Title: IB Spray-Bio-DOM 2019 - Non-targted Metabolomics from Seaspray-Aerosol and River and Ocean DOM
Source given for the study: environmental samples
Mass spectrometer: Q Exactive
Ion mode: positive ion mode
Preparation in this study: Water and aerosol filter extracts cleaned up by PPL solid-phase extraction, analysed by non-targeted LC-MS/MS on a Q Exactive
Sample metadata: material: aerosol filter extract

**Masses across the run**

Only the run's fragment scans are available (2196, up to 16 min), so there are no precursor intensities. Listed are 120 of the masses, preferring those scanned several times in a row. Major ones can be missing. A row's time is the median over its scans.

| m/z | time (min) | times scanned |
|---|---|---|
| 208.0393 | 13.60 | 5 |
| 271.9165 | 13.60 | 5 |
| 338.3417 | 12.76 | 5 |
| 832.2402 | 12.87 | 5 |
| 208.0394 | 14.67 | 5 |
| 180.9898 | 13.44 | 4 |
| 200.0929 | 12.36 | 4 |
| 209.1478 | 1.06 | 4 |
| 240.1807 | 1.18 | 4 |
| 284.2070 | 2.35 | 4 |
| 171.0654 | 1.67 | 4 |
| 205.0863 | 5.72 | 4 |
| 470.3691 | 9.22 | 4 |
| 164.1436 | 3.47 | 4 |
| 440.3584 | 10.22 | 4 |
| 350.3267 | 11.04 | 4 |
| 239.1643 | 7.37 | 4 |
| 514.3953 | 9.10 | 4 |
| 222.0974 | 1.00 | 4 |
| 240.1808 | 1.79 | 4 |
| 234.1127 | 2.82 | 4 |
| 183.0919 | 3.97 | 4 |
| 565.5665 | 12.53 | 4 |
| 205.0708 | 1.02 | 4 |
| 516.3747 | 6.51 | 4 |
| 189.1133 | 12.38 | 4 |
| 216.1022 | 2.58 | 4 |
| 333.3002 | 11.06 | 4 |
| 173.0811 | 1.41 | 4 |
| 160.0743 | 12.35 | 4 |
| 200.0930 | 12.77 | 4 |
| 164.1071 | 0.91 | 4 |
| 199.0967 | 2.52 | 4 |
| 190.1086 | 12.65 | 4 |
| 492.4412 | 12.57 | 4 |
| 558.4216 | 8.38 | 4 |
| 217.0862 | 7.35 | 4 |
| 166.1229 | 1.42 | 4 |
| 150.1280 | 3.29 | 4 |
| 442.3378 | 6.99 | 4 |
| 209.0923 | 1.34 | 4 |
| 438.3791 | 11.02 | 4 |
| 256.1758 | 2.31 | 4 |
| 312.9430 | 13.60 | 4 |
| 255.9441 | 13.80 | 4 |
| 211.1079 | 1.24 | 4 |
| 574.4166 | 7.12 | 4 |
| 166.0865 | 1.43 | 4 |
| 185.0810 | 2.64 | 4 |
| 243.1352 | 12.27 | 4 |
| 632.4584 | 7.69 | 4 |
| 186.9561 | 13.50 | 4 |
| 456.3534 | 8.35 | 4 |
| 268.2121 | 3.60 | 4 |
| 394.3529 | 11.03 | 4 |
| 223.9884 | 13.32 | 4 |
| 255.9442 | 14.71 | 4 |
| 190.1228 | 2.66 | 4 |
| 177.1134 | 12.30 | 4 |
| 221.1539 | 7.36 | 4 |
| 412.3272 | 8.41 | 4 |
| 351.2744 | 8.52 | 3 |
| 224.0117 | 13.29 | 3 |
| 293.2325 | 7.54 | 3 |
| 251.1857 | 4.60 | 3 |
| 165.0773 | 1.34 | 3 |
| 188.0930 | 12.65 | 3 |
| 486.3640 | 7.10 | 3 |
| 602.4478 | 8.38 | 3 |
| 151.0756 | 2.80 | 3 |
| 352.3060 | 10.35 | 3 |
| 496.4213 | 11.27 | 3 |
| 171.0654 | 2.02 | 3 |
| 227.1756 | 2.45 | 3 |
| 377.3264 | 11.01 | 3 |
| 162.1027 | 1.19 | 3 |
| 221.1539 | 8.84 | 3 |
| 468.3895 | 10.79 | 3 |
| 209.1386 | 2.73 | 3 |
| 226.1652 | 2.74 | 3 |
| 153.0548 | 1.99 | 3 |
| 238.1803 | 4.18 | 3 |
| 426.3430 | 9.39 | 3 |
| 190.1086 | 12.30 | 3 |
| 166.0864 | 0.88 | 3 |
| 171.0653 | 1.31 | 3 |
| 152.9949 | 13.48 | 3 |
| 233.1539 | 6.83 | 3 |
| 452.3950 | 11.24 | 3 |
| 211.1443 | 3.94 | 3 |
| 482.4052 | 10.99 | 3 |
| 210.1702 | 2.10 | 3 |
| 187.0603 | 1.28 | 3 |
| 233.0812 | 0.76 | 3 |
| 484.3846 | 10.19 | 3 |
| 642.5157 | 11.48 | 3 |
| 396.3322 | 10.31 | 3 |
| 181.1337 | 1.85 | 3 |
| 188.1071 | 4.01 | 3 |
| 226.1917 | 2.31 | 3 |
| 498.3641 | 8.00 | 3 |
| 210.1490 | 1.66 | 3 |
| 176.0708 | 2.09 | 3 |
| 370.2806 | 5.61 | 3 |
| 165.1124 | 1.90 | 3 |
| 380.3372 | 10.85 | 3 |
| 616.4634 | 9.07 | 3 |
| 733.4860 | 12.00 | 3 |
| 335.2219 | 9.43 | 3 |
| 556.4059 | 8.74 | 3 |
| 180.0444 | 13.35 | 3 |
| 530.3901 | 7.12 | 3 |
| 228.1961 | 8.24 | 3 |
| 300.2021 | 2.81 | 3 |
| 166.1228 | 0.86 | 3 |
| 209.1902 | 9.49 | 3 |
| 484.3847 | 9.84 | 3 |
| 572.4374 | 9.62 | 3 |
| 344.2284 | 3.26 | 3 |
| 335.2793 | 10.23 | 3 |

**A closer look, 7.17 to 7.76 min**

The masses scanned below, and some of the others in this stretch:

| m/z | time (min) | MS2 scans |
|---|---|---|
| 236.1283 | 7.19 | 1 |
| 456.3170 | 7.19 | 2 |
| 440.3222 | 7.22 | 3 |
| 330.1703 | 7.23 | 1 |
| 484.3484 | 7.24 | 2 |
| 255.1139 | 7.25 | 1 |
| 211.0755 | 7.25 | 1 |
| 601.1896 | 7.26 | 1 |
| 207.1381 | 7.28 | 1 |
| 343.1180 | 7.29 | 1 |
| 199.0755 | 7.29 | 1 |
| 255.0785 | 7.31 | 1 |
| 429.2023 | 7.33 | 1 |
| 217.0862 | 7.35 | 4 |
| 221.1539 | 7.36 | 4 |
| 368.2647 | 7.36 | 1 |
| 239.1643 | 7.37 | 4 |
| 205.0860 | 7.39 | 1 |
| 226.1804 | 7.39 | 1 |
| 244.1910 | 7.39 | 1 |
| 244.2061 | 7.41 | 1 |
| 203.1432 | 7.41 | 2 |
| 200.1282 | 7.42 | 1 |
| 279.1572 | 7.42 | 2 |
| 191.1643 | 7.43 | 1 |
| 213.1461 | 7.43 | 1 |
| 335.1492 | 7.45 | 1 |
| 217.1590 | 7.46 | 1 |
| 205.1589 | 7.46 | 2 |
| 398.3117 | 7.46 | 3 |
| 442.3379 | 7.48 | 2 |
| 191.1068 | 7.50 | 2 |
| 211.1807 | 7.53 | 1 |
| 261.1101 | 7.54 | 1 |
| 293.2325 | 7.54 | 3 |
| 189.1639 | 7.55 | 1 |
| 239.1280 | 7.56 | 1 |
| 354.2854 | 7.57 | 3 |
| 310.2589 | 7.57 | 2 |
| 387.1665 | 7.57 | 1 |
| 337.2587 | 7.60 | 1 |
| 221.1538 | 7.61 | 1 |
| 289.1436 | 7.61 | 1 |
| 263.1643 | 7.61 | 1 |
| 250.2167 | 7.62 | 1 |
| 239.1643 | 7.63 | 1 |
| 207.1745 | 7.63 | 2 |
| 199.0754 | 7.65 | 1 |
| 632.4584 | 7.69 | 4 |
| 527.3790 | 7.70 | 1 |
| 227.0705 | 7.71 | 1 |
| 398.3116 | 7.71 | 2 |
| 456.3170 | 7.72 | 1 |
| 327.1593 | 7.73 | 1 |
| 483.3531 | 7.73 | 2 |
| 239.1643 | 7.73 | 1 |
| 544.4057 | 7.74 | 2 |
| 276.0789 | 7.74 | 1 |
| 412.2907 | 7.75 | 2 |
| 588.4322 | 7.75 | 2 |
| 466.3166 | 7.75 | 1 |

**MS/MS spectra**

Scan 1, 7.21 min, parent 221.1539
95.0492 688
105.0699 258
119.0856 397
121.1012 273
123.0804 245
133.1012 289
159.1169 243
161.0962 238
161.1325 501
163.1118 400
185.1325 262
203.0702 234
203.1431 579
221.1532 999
Composition C14H21O2+; not identified further. (p = 1.00).
Peak assignments: 95.0492 C6H7O+ (loss of C8H14O); 105.0699 C8H9+ (loss of C6H12O2); 119.0856 C9H11+ (loss of C5H10O2); 121.1012 C9H13+ (loss of C5H8O2); 123.0804 C8H11O+ (loss of C6H10O); 133.1012 C10H13+ (loss of C4H8O2); 159.1169 C12H15+ (loss of C2H6O2); 161.0962 C11H13O+ (loss of C3H8O); 161.1325 C12H17+ (loss of C2H4O2); 163.1118 C11H15O+ (loss of C3H6O); 185.1325 C14H17+ (loss of 2 H2O); 203.1431 C14H19O+ (loss of H2O); 221.1532 precursor

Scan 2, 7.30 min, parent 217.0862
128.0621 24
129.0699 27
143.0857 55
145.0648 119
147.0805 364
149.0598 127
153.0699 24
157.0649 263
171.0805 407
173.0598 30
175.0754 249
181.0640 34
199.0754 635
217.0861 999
C13H13O3+; most likely C13H12O3 as [M+H]+. No structure assigned. (p = 0.86).
Peak assignments: 129.0699 C10H9+ (loss of C3H4O3); 143.0857 C11H11+ (loss of C2H2O3); 145.0648 C10H9O+ (loss of C3H4O2); 147.0805 C10H11O+ (loss of C3H2O2); 149.0598 C9H9O2+ (loss of C4H4O); 157.0649 C11H9O+ (loss of C2H4O2); 171.0805 C12H11O+ (loss of CH2O2); 173.0598 C11H9O2+ (loss of C2H4O); 175.0754 C11H11O2+ (loss of C2H2O); 181.0640 C13H9O+ (loss of 2 H2O); 199.0754 C13H11O2+ (loss of H2O); 217.0861 precursor

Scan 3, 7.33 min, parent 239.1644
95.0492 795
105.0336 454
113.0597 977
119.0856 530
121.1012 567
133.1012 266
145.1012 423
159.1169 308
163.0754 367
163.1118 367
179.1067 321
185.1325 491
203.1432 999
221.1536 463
Level 3: related to the [M+H]+ ion of 7-methylidene-10-oxo-4-propan-2-ylundec-5-enoic acid, C=C(C=CC(CCC(=O)O)C(C)C)CCC(C)=O, with -CH2 (-14.0157 Da). Likely C14H22O3, observed as [M+H]+. Most simply one CH2 fewer (demethylated form or lower homolog), position undetermined. The link is tentative.
Peak assignments: 95.0492 C6H7O+ (loss of C8H16O2); 113.0597 C6H9O2+ (loss of C8H14O); 119.0856 C9H11+ (loss of C5H12O3); 121.1012 C9H13+ (loss of C5H10O3); 133.1012 C10H13+ (loss of C4H10O3); 145.1012 C11H13+; 159.1169 C12H15+; 163.1118 C11H15O+ (loss of C3H8O2); 179.1067 C11H15O2+ (loss of C3H8O); 185.1325 C14H17+ (loss of 3 H2O); 203.1432 C14H19O+ (loss of 2 H2O); 221.1536 C14H21O2+ (loss of H2O)

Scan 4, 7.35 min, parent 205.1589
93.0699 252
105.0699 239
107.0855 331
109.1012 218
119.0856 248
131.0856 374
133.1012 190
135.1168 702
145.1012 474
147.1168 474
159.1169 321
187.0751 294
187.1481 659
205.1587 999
Composition C14H21O+; not identified further. (p = 1.00).
Peak assignments: 93.0699 C7H9+ (loss of C7H12O); 105.0699 C8H9+ (loss of C6H12O); 107.0855 C8H11+ (loss of C6H10O); 109.1012 C8H13+ (loss of C6H8O); 119.0856 C9H11+ (loss of C5H10O); 131.0856 C10H11+ (loss of C4H10O); 133.1012 C10H13+ (loss of C4H8O); 135.1168 C10H15+ (loss of C4H6O); 145.1012 C11H13+ (loss of C3H8O); 147.1168 C11H15+ (loss of C3H6O); 159.1169 C12H15+ (loss of C2H6O); 187.1481 C14H19+ (loss of H2O); 205.1587 precursor

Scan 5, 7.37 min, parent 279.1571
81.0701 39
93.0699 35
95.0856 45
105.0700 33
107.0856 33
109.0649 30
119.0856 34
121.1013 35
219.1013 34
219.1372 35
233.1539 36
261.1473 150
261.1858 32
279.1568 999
Ion formula probably C14H24NaO4+. (p = 0.74).
Peak assignments: 81.0701 C6H9+ (loss of C8H15NaO4); 93.0699 C7H9+ (loss of C7H15NaO4); 95.0856 C7H11+ (loss of C7H13NaO4); 105.0700 C8H9+; 107.0856 C8H11+ (loss of C6H13NaO4); 109.0649 C7H9O+ (loss of C7H15NaO3); 119.0856 C9H11+; 121.1013 C9H13+ (loss of C5H11NaO4); 219.1372 C14H19O2+; 261.1473 C14H22NaO3+ (loss of H2O); 279.1568 precursor

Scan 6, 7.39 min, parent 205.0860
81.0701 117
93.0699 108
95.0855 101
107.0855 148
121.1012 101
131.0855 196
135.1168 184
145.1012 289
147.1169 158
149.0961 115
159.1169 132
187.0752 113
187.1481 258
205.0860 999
Composition C12H13O3+; not identified further. (p = 1.00).
Peak assignments: 81.0701 C6H9+ (loss of C6H4O3); 93.0699 C7H9+ (loss of C5H4O3); 107.0855 C8H11+ (loss of C4H2O3); 121.1012 C9H13+ (loss of C3O3); 131.0855 C10H11+ (loss of C2H2O3); 149.0961 C10H13O+ (loss of C2O2); 187.0752 C12H11O2+ (loss of H2O); 205.0860 precursor

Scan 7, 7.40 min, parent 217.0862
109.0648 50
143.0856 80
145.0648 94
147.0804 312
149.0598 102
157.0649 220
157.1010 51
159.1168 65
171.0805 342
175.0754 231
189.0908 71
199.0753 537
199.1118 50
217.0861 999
C13H13O3+; most likely C13H12O3 as [M+H]+. No structure assigned. (p = 0.84).
Peak assignments: 109.0648 C7H9O+ (loss of C6H4O2); 143.0856 C11H11+ (loss of C2H2O3); 145.0648 C10H9O+ (loss of C3H4O2); 147.0804 C10H11O+ (loss of C3H2O2); 149.0598 C9H9O2+ (loss of C4H4O); 157.0649 C11H9O+ (loss of C2H4O2); 171.0805 C12H11O+ (loss of CH2O2); 175.0754 C11H11O2+ (loss of C2H2O); 189.0908 C12H13O2+ (loss of CO); 199.0753 C13H11O2+ (loss of H2O); 217.0861 precursor

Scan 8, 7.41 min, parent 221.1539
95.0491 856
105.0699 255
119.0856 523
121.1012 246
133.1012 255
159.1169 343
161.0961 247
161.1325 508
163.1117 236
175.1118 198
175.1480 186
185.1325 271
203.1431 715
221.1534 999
Comes out with scan 3, and together they fit one molecule, C14H22O3, as [M+H]+ there and [M+H-H2O]+ here. So this ion is probably C14H21O2+.
Peak assignments: 95.0491 C6H7O+ (loss of C8H14O); 105.0699 C8H9+ (loss of C6H12O2); 119.0856 C9H11+ (loss of C5H10O2); 121.1012 C9H13+ (loss of C5H8O2); 133.1012 C10H13+ (loss of C4H8O2); 159.1169 C12H15+ (loss of C2H6O2); 161.0961 C11H13O+ (loss of C3H8O); 161.1325 C12H17+ (loss of C2H4O2); 163.1117 C11H15O+ (loss of C3H6O); 175.1118 C12H15O+ (loss of C2H6O); 175.1480 C13H19+ (loss of CH2O2); 185.1325 C14H17+ (loss of 2 H2O); 203.1431 C14H19O+ (loss of H2O); 221.1534 precursor

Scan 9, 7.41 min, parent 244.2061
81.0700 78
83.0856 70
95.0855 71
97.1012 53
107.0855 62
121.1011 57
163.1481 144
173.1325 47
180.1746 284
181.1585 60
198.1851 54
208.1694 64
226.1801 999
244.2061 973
By mass alone: 163.1481 C12H19+, 121.1011 C9H13+, 107.0855 C8H11+, 97.1012 C7H13+, 95.0855 C7H11+, 83.0856 C6H11+, 81.0700 C6H9+.

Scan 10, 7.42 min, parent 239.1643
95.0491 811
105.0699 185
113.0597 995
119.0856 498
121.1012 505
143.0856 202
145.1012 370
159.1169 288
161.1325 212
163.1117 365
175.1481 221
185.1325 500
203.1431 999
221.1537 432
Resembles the [M+H]+ spectrum of 7-methylidene-10-oxo-4-propan-2-ylundec-5-enoic acid (C=C(C=CC(CCC(=O)O)C(C)C)CCC(C)=O, m/z 253.1798); the precursor differs by -CH2. Formula C14H22O3, [M+H]+. Most simply one CH2 fewer (demethylated form or lower homolog), position undetermined. The scaffold is a hypothesis.
Peak assignments: 95.0491 C6H7O+ (loss of C8H16O2); 105.0699 C8H9+ (loss of C6H14O3); 113.0597 C6H9O2+ (loss of C8H14O); 119.0856 C9H11+ (loss of C5H12O3); 121.1012 C9H13+ (loss of C5H10O3); 143.0856 C11H11+; 145.1012 C11H13+; 159.1169 C12H15+; 161.1325 C12H17+ (loss of C2H6O3); 163.1117 C11H15O+ (loss of C3H8O2); 175.1481 C13H19+ (loss of CH2O2 + H2O); 185.1325 C14H17+ (loss of 3 H2O); 203.1431 C14H19O+ (loss of 2 H2O); 221.1537 C14H21O2+ (loss of H2O)

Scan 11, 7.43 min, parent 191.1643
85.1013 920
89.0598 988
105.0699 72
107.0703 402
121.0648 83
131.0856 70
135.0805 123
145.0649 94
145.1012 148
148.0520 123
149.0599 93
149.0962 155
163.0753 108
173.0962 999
C10H23O3+; most likely C10H22O3 as [M+H]+. No structure assigned. (p = 0.96). Likely class: Organooxygen compounds.
Structure candidates for C10H22O3 [M+H]+, most likely first: 2-[2-(Hexyloxy)ethoxy]ethanol, CCCCCCOCCOCCO (0.28); 2-[2-(3-methylpentoxy)ethoxy]ethanol, CCC(C)CCOCCOCCO (0.04); something else (0.68)
Peak assignments: 85.1013 C6H13+ (loss of C4H10O3); 89.0598 C4H9O2+ (loss of C6H14O); 107.0703 C4H11O3+ (loss of C6H12)

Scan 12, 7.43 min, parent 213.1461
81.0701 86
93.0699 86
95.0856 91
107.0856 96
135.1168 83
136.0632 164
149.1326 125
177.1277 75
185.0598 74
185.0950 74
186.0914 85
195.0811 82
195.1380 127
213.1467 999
Comes out with scan 11, and together they fit one molecule, C10H22O3, as [M+H]+ there and [M+Na]+ here. The ion is then C10H22NaO3+.

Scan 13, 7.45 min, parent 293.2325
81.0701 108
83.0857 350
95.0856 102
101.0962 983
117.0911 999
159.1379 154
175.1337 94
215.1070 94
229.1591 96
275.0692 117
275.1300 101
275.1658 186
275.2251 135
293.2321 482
C15H33O5+; most likely C15H32O5 as [M+H]+. No structure assigned. (p = 0.93).
Peak assignments: 81.0701 C6H9+; 83.0857 C6H11+; 95.0856 C7H11+; 101.0962 C6H13O+ (loss of C9H20O4); 117.0911 C6H13O2+ (loss of C9H20O3); 159.1379 C9H19O2+ (loss of C6H14O3); 175.1337 C9H19O3+ (loss of C6H14O2); 293.2321 precursor

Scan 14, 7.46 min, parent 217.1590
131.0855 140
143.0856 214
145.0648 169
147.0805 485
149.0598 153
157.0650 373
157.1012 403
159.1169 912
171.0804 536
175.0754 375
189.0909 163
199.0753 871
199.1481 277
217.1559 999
Losses from the precursor: H2O to 199.1481. By mass alone: 159.1169 C12H15+, 157.1012 C12H13+, 143.0856 C11H11+, 131.0855 C10H11+.

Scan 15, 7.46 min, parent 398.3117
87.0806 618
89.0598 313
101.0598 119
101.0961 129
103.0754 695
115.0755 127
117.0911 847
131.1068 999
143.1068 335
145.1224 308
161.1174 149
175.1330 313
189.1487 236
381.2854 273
C19H44NO7+; most likely C19H40O7 as [M+NH4]+. No structure assigned. (p = 0.94). Likely class: Organooxygen compounds.
Structure candidates for C19H40O7 [M+NH4]+, most likely first: CCCCOCCOCCOCCOCCOCCOCCOCCC (0.20); something else (0.80)
Peak assignments: 87.0806 C5H11O+; 89.0598 C4H9O2+; 101.0598 C5H9O2+; 101.0961 C6H13O+; 103.0754 C5H11O2+; 115.0755 C6H11O2+; 117.0911 C6H13O2+; 131.1068 C7H15O2+; 143.1068 C8H15O2+; 145.1224 C8H17O2+; 161.1174 C8H17O3+; 175.1330 C9H19O3+; 189.1487 C10H21O3+; 381.2854 C19H41O7+ (loss of NH3)

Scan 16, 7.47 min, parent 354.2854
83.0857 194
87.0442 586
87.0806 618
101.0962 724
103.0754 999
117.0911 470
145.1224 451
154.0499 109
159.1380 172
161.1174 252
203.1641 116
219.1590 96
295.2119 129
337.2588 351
C17H40NO6+; most likely C17H36O6 as [M+NH4]+. No structure assigned. (p = 0.99). Likely class: Organooxygen compounds.
Peak assignments: 83.0857 C6H11+; 87.0442 C4H7O2+; 87.0806 C5H11O+; 101.0962 C6H13O+; 103.0754 C5H11O2+; 117.0911 C6H13O2+; 145.1224 C8H17O2+; 159.1380 C9H19O2+; 161.1174 C8H17O3+; 295.2119 C14H31O6+ (loss of C3H9N); 337.2588 C17H37O6+ (loss of NH3)

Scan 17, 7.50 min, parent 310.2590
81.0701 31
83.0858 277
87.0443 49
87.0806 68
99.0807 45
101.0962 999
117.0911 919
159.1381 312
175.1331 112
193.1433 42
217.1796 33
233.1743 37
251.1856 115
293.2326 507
Elutes with scan 13, and together they fit one molecule, C15H32O5, as [M+H]+ there and [M+NH4]+ here. So this ion is probably C15H36NO5+.
Structure candidates for C15H32O5 [M+NH4]+, most likely first: CC(O)COC(C)COC(C)COC(C)COC(C)C (0.16); CC(C)OCCCOCCCOCCCOCCCO (in silico) (0.07); CCCOCCCOCCCOCCCOCCCO (in silico) (0.04); something else (0.73)
Peak assignments: 83.0858 C6H11+; 87.0443 C4H7O2+; 87.0806 C5H11O+; 99.0807 C6H11O+; 101.0962 C6H13O+; 117.0911 C6H13O2+; 159.1381 C9H19O2+; 193.1433 C9H21O4+ (loss of C6H15NO); 251.1856 C12H27O5+ (loss of C3H9N); 293.2326 C15H33O5+ (loss of NH3)

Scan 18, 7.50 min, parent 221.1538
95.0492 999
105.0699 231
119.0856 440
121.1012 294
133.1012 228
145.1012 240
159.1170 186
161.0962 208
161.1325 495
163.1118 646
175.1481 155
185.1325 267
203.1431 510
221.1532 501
Elutes with scan 3, and together they fit one molecule, C14H22O3, as [M+H]+ there and [M+H-H2O]+ here. So this ion is probably C14H21O2+.
Peak assignments: 95.0492 C6H7O+ (loss of C8H14O); 105.0699 C8H9+ (loss of C6H12O2); 119.0856 C9H11+ (loss of C5H10O2); 121.1012 C9H13+ (loss of C5H8O2); 133.1012 C10H13+ (loss of C4H8O2); 145.1012 C11H13+ (loss of C3H8O2); 159.1170 C12H15+ (loss of C2H6O2); 161.0962 C11H13O+ (loss of C3H8O); 161.1325 C12H17+ (loss of C2H4O2); 163.1118 C11H15O+ (loss of C3H6O); 175.1481 C13H19+ (loss of CH2O2); 185.1325 C14H17+ (loss of 2 H2O); 203.1431 C14H19O+ (loss of H2O); 221.1532 precursor

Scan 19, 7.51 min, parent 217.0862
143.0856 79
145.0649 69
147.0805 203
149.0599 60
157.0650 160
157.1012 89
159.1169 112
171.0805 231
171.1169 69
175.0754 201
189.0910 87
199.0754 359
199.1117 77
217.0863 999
Composition C13H13O3+; not identified further. (p = 1.00).
Peak assignments: 143.0856 C11H11+ (loss of C2H2O3); 145.0649 C10H9O+ (loss of C3H4O2); 147.0805 C10H11O+ (loss of C3H2O2); 149.0599 C9H9O2+ (loss of C4H4O); 157.0650 C11H9O+ (loss of C2H4O2); 171.0805 C12H11O+ (loss of CH2O2); 175.0754 C11H11O2+ (loss of C2H2O); 189.0910 C12H13O2+ (loss of CO); 199.0754 C13H11O2+ (loss of H2O); 217.0863 precursor

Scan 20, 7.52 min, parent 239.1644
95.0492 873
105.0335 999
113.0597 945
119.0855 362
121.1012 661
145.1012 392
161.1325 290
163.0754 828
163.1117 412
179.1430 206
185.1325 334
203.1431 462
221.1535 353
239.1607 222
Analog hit: 7-methylidene-10-oxo-4-propan-2-ylundec-5-enoic acid | C=C(C=CC(CCC(=O)O)C(C)C)CCC(C)=O | [M+H]+ | delta -14.0157 | -CH2. That gives C14H22O3 ([M+H]+). The link is tentative.
Peak assignments: 95.0492 C6H7O+ (loss of C8H16O2); 113.0597 C6H9O2+ (loss of C8H14O); 119.0855 C9H11+ (loss of C5H12O3); 121.1012 C9H13+ (loss of C5H10O3); 145.1012 C11H13+; 161.1325 C12H17+ (loss of C2H6O3); 163.1117 C11H15O+ (loss of C3H8O2); 179.1430 C12H19O+ (loss of C2H4O2); 185.1325 C14H17+ (loss of 3 H2O); 203.1431 C14H19O+ (loss of 2 H2O); 221.1535 C14H21O2+ (loss of H2O)

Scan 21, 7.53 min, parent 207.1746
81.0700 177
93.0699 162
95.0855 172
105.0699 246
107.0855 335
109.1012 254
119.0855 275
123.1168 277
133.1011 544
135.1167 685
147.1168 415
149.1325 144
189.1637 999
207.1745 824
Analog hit: b-Caryophyllene oxide | C=C1CCC2OC2(C)CCC2C1CC2(C)C | [M+H]+ | delta -14.0157 | -CH2. Likely C14H22O, observed as [M+H]+. Reads as one CH2 fewer (demethylated form or lower homolog). The link is tentative.
Peak assignments: 81.0700 C6H9+ (loss of C8H14O); 93.0699 C7H9+ (loss of C7H14O); 95.0855 C7H11+ (loss of C7H12O); 105.0699 C8H9+ (loss of C6H14O); 107.0855 C8H11+ (loss of C6H12O); 109.1012 C8H13+ (loss of C6H10O); 119.0855 C9H11+ (loss of C5H12O); 123.1168 C9H15+ (loss of C5H8O); 133.1011 C10H13+ (loss of C4H10O); 135.1167 C10H15+ (loss of C4H8O); 147.1168 C11H15+ (loss of C3H8O); 149.1325 C11H17+ (loss of C3H6O); 189.1637 C14H21+ (loss of H2O); 207.1745 precursor

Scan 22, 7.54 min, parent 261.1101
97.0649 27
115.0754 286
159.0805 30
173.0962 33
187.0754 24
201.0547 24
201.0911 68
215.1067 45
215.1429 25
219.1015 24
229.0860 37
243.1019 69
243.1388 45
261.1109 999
C13H18NaO4+; most likely C13H18O4 as [M+Na]+. No structure assigned. This scan alone may not settle the call. (p = 0.77).
Peak assignments: 97.0649 C6H9O+ (loss of C7H9NaO3); 115.0754 C6H11O2+ (loss of C7H7NaO2); 159.0805 C11H11O+; 173.0962 C12H13O+; 187.0754 C12H11O2+; 201.0911 C13H13O2+; 219.1015 C13H15O3+; 261.1109 precursor

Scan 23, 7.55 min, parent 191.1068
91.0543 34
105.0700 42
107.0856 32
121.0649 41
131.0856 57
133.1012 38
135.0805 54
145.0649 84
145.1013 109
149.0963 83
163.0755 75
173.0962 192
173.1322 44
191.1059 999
Composition C12H15O2+; not identified further. (p = 0.99).
Peak assignments: 91.0543 C7H7+ (loss of C5H8O2); 105.0700 C8H9+ (loss of C4H6O2); 107.0856 C8H11+ (loss of C4H4O2); 121.0649 C8H9O+ (loss of C4H6O); 131.0856 C10H11+ (loss of C2H4O2); 133.1012 C10H13+ (loss of C2H2O2); 135.0805 C9H11O+ (loss of C3H4O); 145.0649 C10H9O+ (loss of C2H6O); 145.1013 C11H13+ (loss of CH2O2); 149.0963 C10H13O+ (loss of C2H2O); 163.0755 C10H11O2+ (loss of C2H4); 173.0962 C12H13O+ (loss of H2O); 191.1059 precursor

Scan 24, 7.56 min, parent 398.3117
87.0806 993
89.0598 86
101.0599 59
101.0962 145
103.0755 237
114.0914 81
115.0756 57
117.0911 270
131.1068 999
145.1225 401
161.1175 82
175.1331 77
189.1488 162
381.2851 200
C19H44NO7+; most likely C19H40O7 as [M+NH4]+. No structure assigned. (p = 0.94). Likely class: Organooxygen compounds.
Structure candidates for C19H40O7 [M+NH4]+, most likely first: CCCCOCCOCCOCCOCCOCCOCCOCCC (0.20); something else (0.80)
Peak assignments: 87.0806 C5H11O+; 89.0598 C4H9O2+; 101.0599 C5H9O2+; 101.0962 C6H13O+; 103.0755 C5H11O2+; 115.0756 C6H11O2+; 117.0911 C6H13O2+; 131.1068 C7H15O2+; 145.1225 C8H17O2+; 161.1175 C8H17O3+; 175.1331 C9H19O3+; 189.1488 C10H21O3+; 381.2851 C19H41O7+ (loss of NH3)

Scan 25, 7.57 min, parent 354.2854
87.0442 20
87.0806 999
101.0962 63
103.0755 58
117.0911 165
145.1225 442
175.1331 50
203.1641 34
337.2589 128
C17H40NO6+; most likely C17H36O6 as [M+NH4]+. No structure assigned. (p = 0.97). Likely class: Organooxygen compounds.
Structure candidates for C17H36O6 [M+NH4]+, most likely first: CCOCC(C)OCC(C)OCC(C)OCC(C)OCC(C)O (0.49); CCOC(C)COC(C)COC(C)COC(C)COC(C)CO (0.07); something else (0.44)
Peak assignments: 87.0806 C5H11O+; 101.0962 C6H13O+; 103.0755 C5H11O2+; 117.0911 C6H13O2+; 145.1225 C8H17O2+; 175.1331 C9H19O3+; 337.2589 C17H37O6+ (loss of NH3)

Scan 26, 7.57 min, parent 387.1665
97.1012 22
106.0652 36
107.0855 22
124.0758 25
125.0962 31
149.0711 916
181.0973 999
C19H23N4O5+; most likely C19H22N4O5 as [M+H]+. No structure assigned. (p = 0.74). Likely class: Benzene and substituted derivatives.
Structure candidates for C19H22N4O5 [M+H]+, most likely first: COC(=O)Nc1cc(NC(=O)Nc2ccc(C)c(NC(=O)OC)c2)ccc1C (0.10); COC(=O)Nc1ccc(C)c(NC(=O)Nc2ccc(C)c(NC(=O)OC)c2)c1 (0.09); COC(=O)Nc1cc(NC(=O)Nc2cccc(NC(=O)OC)c2C)ccc1C (0.06); something else (0.75)
Peak assignments: 149.0711 C8H9N2O+; 181.0973 C9H13N2O2+

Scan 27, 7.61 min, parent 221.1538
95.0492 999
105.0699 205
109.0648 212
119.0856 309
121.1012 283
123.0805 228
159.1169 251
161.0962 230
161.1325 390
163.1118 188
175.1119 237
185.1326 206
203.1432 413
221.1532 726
Composition C14H21O2+; not identified further. (p = 1.00).
Peak assignments: 95.0492 C6H7O+ (loss of C8H14O); 105.0699 C8H9+ (loss of C6H12O2); 109.0648 C7H9O+ (loss of C7H12O); 119.0856 C9H11+ (loss of C5H10O2); 121.1012 C9H13+ (loss of C5H8O2); 123.0805 C8H11O+ (loss of C6H10O); 159.1169 C12H15+ (loss of C2H6O2); 161.0962 C11H13O+ (loss of C3H8O); 161.1325 C12H17+ (loss of C2H4O2); 163.1118 C11H15O+ (loss of C3H6O); 175.1119 C12H15O+ (loss of C2H6O); 185.1326 C14H17+ (loss of 2 H2O); 203.1432 C14H19O+ (loss of H2O); 221.1532 precursor

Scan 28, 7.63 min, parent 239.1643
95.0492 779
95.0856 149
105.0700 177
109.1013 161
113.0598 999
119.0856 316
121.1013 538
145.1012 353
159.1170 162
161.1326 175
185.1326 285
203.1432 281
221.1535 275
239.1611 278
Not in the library, but it fragments like 7-methylidene-10-oxo-4-propan-2-ylundec-5-enoic acid (C=C(C=CC(CCC(=O)O)C(C)C)CCC(C)=O) offset by -14.0157 = -CH2. That gives C14H22O3 ([M+H]+). Suggests one CH2 fewer (demethylated form or lower homolog). The scaffold is a hypothesis.
Peak assignments: 95.0492 C6H7O+ (loss of C8H16O2); 95.0856 C7H11+ (loss of C7H12O3); 105.0700 C8H9+ (loss of C6H14O3); 109.1013 C8H13+ (loss of C6H10O3); 113.0598 C6H9O2+ (loss of C8H14O); 119.0856 C9H11+ (loss of C5H12O3); 121.1013 C9H13+ (loss of C5H10O3); 145.1012 C11H13+; 159.1170 C12H15+; 161.1326 C12H17+ (loss of C2H6O3); 185.1326 C14H17+ (loss of 3 H2O); 203.1432 C14H19O+ (loss of 2 H2O); 221.1535 C14H21O2+ (loss of H2O)

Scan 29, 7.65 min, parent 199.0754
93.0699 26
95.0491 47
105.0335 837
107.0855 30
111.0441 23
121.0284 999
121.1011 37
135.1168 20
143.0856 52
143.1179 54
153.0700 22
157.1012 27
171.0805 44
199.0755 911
Composition C13H11O2+; not identified further. (p = 1.00). Likely class: Benzene and substituted derivatives.
Peak assignments: 95.0491 C6H7O+ (loss of C7H4O); 105.0335 C7H5O+ (loss of C6H6O); 121.0284 C7H5O2+ (loss of C6H6); 143.0856 C11H11+ (loss of C2O2); 171.0805 C12H11O+ (loss of CO); 199.0755 precursor

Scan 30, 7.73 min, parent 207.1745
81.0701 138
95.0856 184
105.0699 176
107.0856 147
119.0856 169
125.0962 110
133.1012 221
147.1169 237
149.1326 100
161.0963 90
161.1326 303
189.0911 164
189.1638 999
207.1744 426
Composition C14H23O+; not identified further. (p = 1.00).
Peak assignments: 81.0701 C6H9+ (loss of C8H14O); 95.0856 C7H11+ (loss of C7H12O); 105.0699 C8H9+ (loss of C6H14O); 107.0856 C8H11+ (loss of C6H12O); 119.0856 C9H11+ (loss of C5H12O); 125.0962 C8H13O+ (loss of C6H10); 133.1012 C10H13+ (loss of C4H10O); 147.1169 C11H15+ (loss of C3H8O); 149.1326 C11H17+ (loss of C3H6O); 161.1326 C12H17+ (loss of C2H6O); 189.1638 C14H21+ (loss of H2O); 207.1744 precursor

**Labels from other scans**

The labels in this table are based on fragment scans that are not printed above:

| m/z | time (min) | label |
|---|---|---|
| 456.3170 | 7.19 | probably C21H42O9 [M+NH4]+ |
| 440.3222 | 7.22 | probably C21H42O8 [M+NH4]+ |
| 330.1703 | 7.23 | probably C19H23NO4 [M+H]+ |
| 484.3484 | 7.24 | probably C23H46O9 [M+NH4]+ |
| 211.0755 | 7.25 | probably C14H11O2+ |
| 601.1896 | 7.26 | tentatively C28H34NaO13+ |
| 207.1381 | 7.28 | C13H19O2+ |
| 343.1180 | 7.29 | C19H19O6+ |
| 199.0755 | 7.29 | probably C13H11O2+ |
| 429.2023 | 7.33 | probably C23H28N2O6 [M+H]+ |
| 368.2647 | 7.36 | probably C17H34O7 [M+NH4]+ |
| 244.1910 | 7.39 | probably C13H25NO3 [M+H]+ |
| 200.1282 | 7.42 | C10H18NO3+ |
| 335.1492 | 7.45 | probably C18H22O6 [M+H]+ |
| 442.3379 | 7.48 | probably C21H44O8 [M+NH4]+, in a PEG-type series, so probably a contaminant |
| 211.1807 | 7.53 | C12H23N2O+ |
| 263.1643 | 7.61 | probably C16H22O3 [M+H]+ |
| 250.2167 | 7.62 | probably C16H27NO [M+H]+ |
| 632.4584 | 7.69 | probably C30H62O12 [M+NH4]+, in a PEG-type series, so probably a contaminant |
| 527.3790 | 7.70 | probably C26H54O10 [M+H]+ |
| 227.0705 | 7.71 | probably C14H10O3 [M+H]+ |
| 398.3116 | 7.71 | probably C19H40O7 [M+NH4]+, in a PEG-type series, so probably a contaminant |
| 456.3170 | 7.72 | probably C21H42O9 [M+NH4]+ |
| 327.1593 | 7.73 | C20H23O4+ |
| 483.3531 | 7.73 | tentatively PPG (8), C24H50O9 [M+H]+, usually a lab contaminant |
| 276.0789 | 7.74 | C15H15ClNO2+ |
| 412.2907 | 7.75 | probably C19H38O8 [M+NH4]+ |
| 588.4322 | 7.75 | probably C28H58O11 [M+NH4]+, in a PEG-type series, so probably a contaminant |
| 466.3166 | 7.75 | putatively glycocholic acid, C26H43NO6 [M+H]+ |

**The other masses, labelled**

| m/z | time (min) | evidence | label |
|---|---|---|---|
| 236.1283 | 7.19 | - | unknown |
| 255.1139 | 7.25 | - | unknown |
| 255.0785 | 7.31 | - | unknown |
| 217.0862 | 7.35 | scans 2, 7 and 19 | probably C13H12O3 [M+H]+ |
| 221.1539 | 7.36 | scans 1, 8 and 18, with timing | probably [M+H-H2O]+ of the molecule that gives 239.1643 (C14H22O3) |
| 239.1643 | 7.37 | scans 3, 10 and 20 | probably C14H22O3 [M+H]+ |
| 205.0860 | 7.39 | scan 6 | C12H13O3+ |
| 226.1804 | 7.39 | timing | probably [M+H-H2O]+ of the molecule that gives 244.1910 (C13H25NO3) |
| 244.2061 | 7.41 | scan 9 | unknown |
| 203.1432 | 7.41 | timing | probably [M+H-2H2O]+ of the molecule that gives 239.1643 (C14H22O3) |
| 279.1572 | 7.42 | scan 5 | tentatively C14H24NaO4+ |
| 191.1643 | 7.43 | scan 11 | probably C10H22O3 [M+H]+ |
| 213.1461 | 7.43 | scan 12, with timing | probably [M+Na]+ of the molecule that gives 191.1643 (C10H22O3) |
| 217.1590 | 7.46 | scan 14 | unknown |
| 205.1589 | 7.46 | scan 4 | C14H21O+ |
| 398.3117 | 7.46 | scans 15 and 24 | probably C19H40O7 [M+NH4]+, in a PEG-type series, so probably a contaminant |
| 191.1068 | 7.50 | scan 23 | C12H15O2+ |
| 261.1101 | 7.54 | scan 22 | probably C13H18O4 [M+Na]+ |
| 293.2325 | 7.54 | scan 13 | probably C15H32O5 [M+H]+ |
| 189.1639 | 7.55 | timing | probably [M+H-H2O]+ of the molecule that gives 207.1745 (C14H22O) |
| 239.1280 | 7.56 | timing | probably [M+H]+ of the molecule that gives 261.1101 (C13H18O4) |
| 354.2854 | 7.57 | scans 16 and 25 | probably C17H36O6 [M+NH4]+, in a PEG-type series, so probably a contaminant |
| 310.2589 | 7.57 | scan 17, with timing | probably [M+NH4]+ of the molecule that gives 293.2325 (C15H32O5) |
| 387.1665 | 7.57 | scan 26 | probably C19H22N4O5 [M+H]+ |
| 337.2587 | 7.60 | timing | probably [M+H]+ of the molecule that gives 354.2854 (C17H36O6), in a PEG-type series, so probably a contaminant |
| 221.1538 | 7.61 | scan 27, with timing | probably [M+H-H2O]+ of the molecule that gives 239.1643 (C14H22O3) |
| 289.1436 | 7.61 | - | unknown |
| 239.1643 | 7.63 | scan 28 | probably C14H22O3 [M+H]+ |
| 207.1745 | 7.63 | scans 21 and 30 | probably C14H22O [M+H]+ |
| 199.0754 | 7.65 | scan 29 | C13H11O2+ |
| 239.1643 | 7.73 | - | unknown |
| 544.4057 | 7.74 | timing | probably [M+NH4]+ of the molecule that gives 527.3790 (C26H54O10) |

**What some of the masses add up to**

- At 7.37 min, 3 masses probably come from one molecule, C14H22O3: 239.1643 [M+H]+, 221.1539 [M+H-H2O]+ and 203.1432 [M+H-2H2O]+.
- At 7.39 min, 2 masses probably come from one molecule, C13H25NO3: 244.1910 [M+H]+ and 226.1804 [M+H-H2O]+.
- At 7.43 min, 2 masses probably come from one molecule, C10H22O3: 191.1643 [M+H]+ and 213.1461 [M+Na]+.
- At 7.54 min, 2 masses probably come from one molecule, C13H18O4: 261.1101 [M+Na]+ and 239.1280 [M+H]+.
- At 7.54 min, 2 masses probably come from one molecule, C15H32O5: 293.2325 [M+H]+ and 310.2589 [M+NH4]+.
- At 7.57 min, 2 masses probably come from one molecule, C17H36O6, in a PEG-type series, so probably a contaminant: 354.2854 [M+NH4]+ and 337.2587 [M+H]+.
- At 7.63 min, 2 masses probably come from one molecule, C14H22O3: 239.1643 [M+H]+ and 221.1538 [M+H-H2O]+.
- At 7.63 min, 2 masses probably come from one molecule, C14H22O: 207.1745 [M+H]+ and 189.1639 [M+H-H2O]+.
- At 7.70 min, 2 masses probably come from one molecule, C26H54O10: 527.3790 [M+H]+ and 544.4057 [M+NH4]+.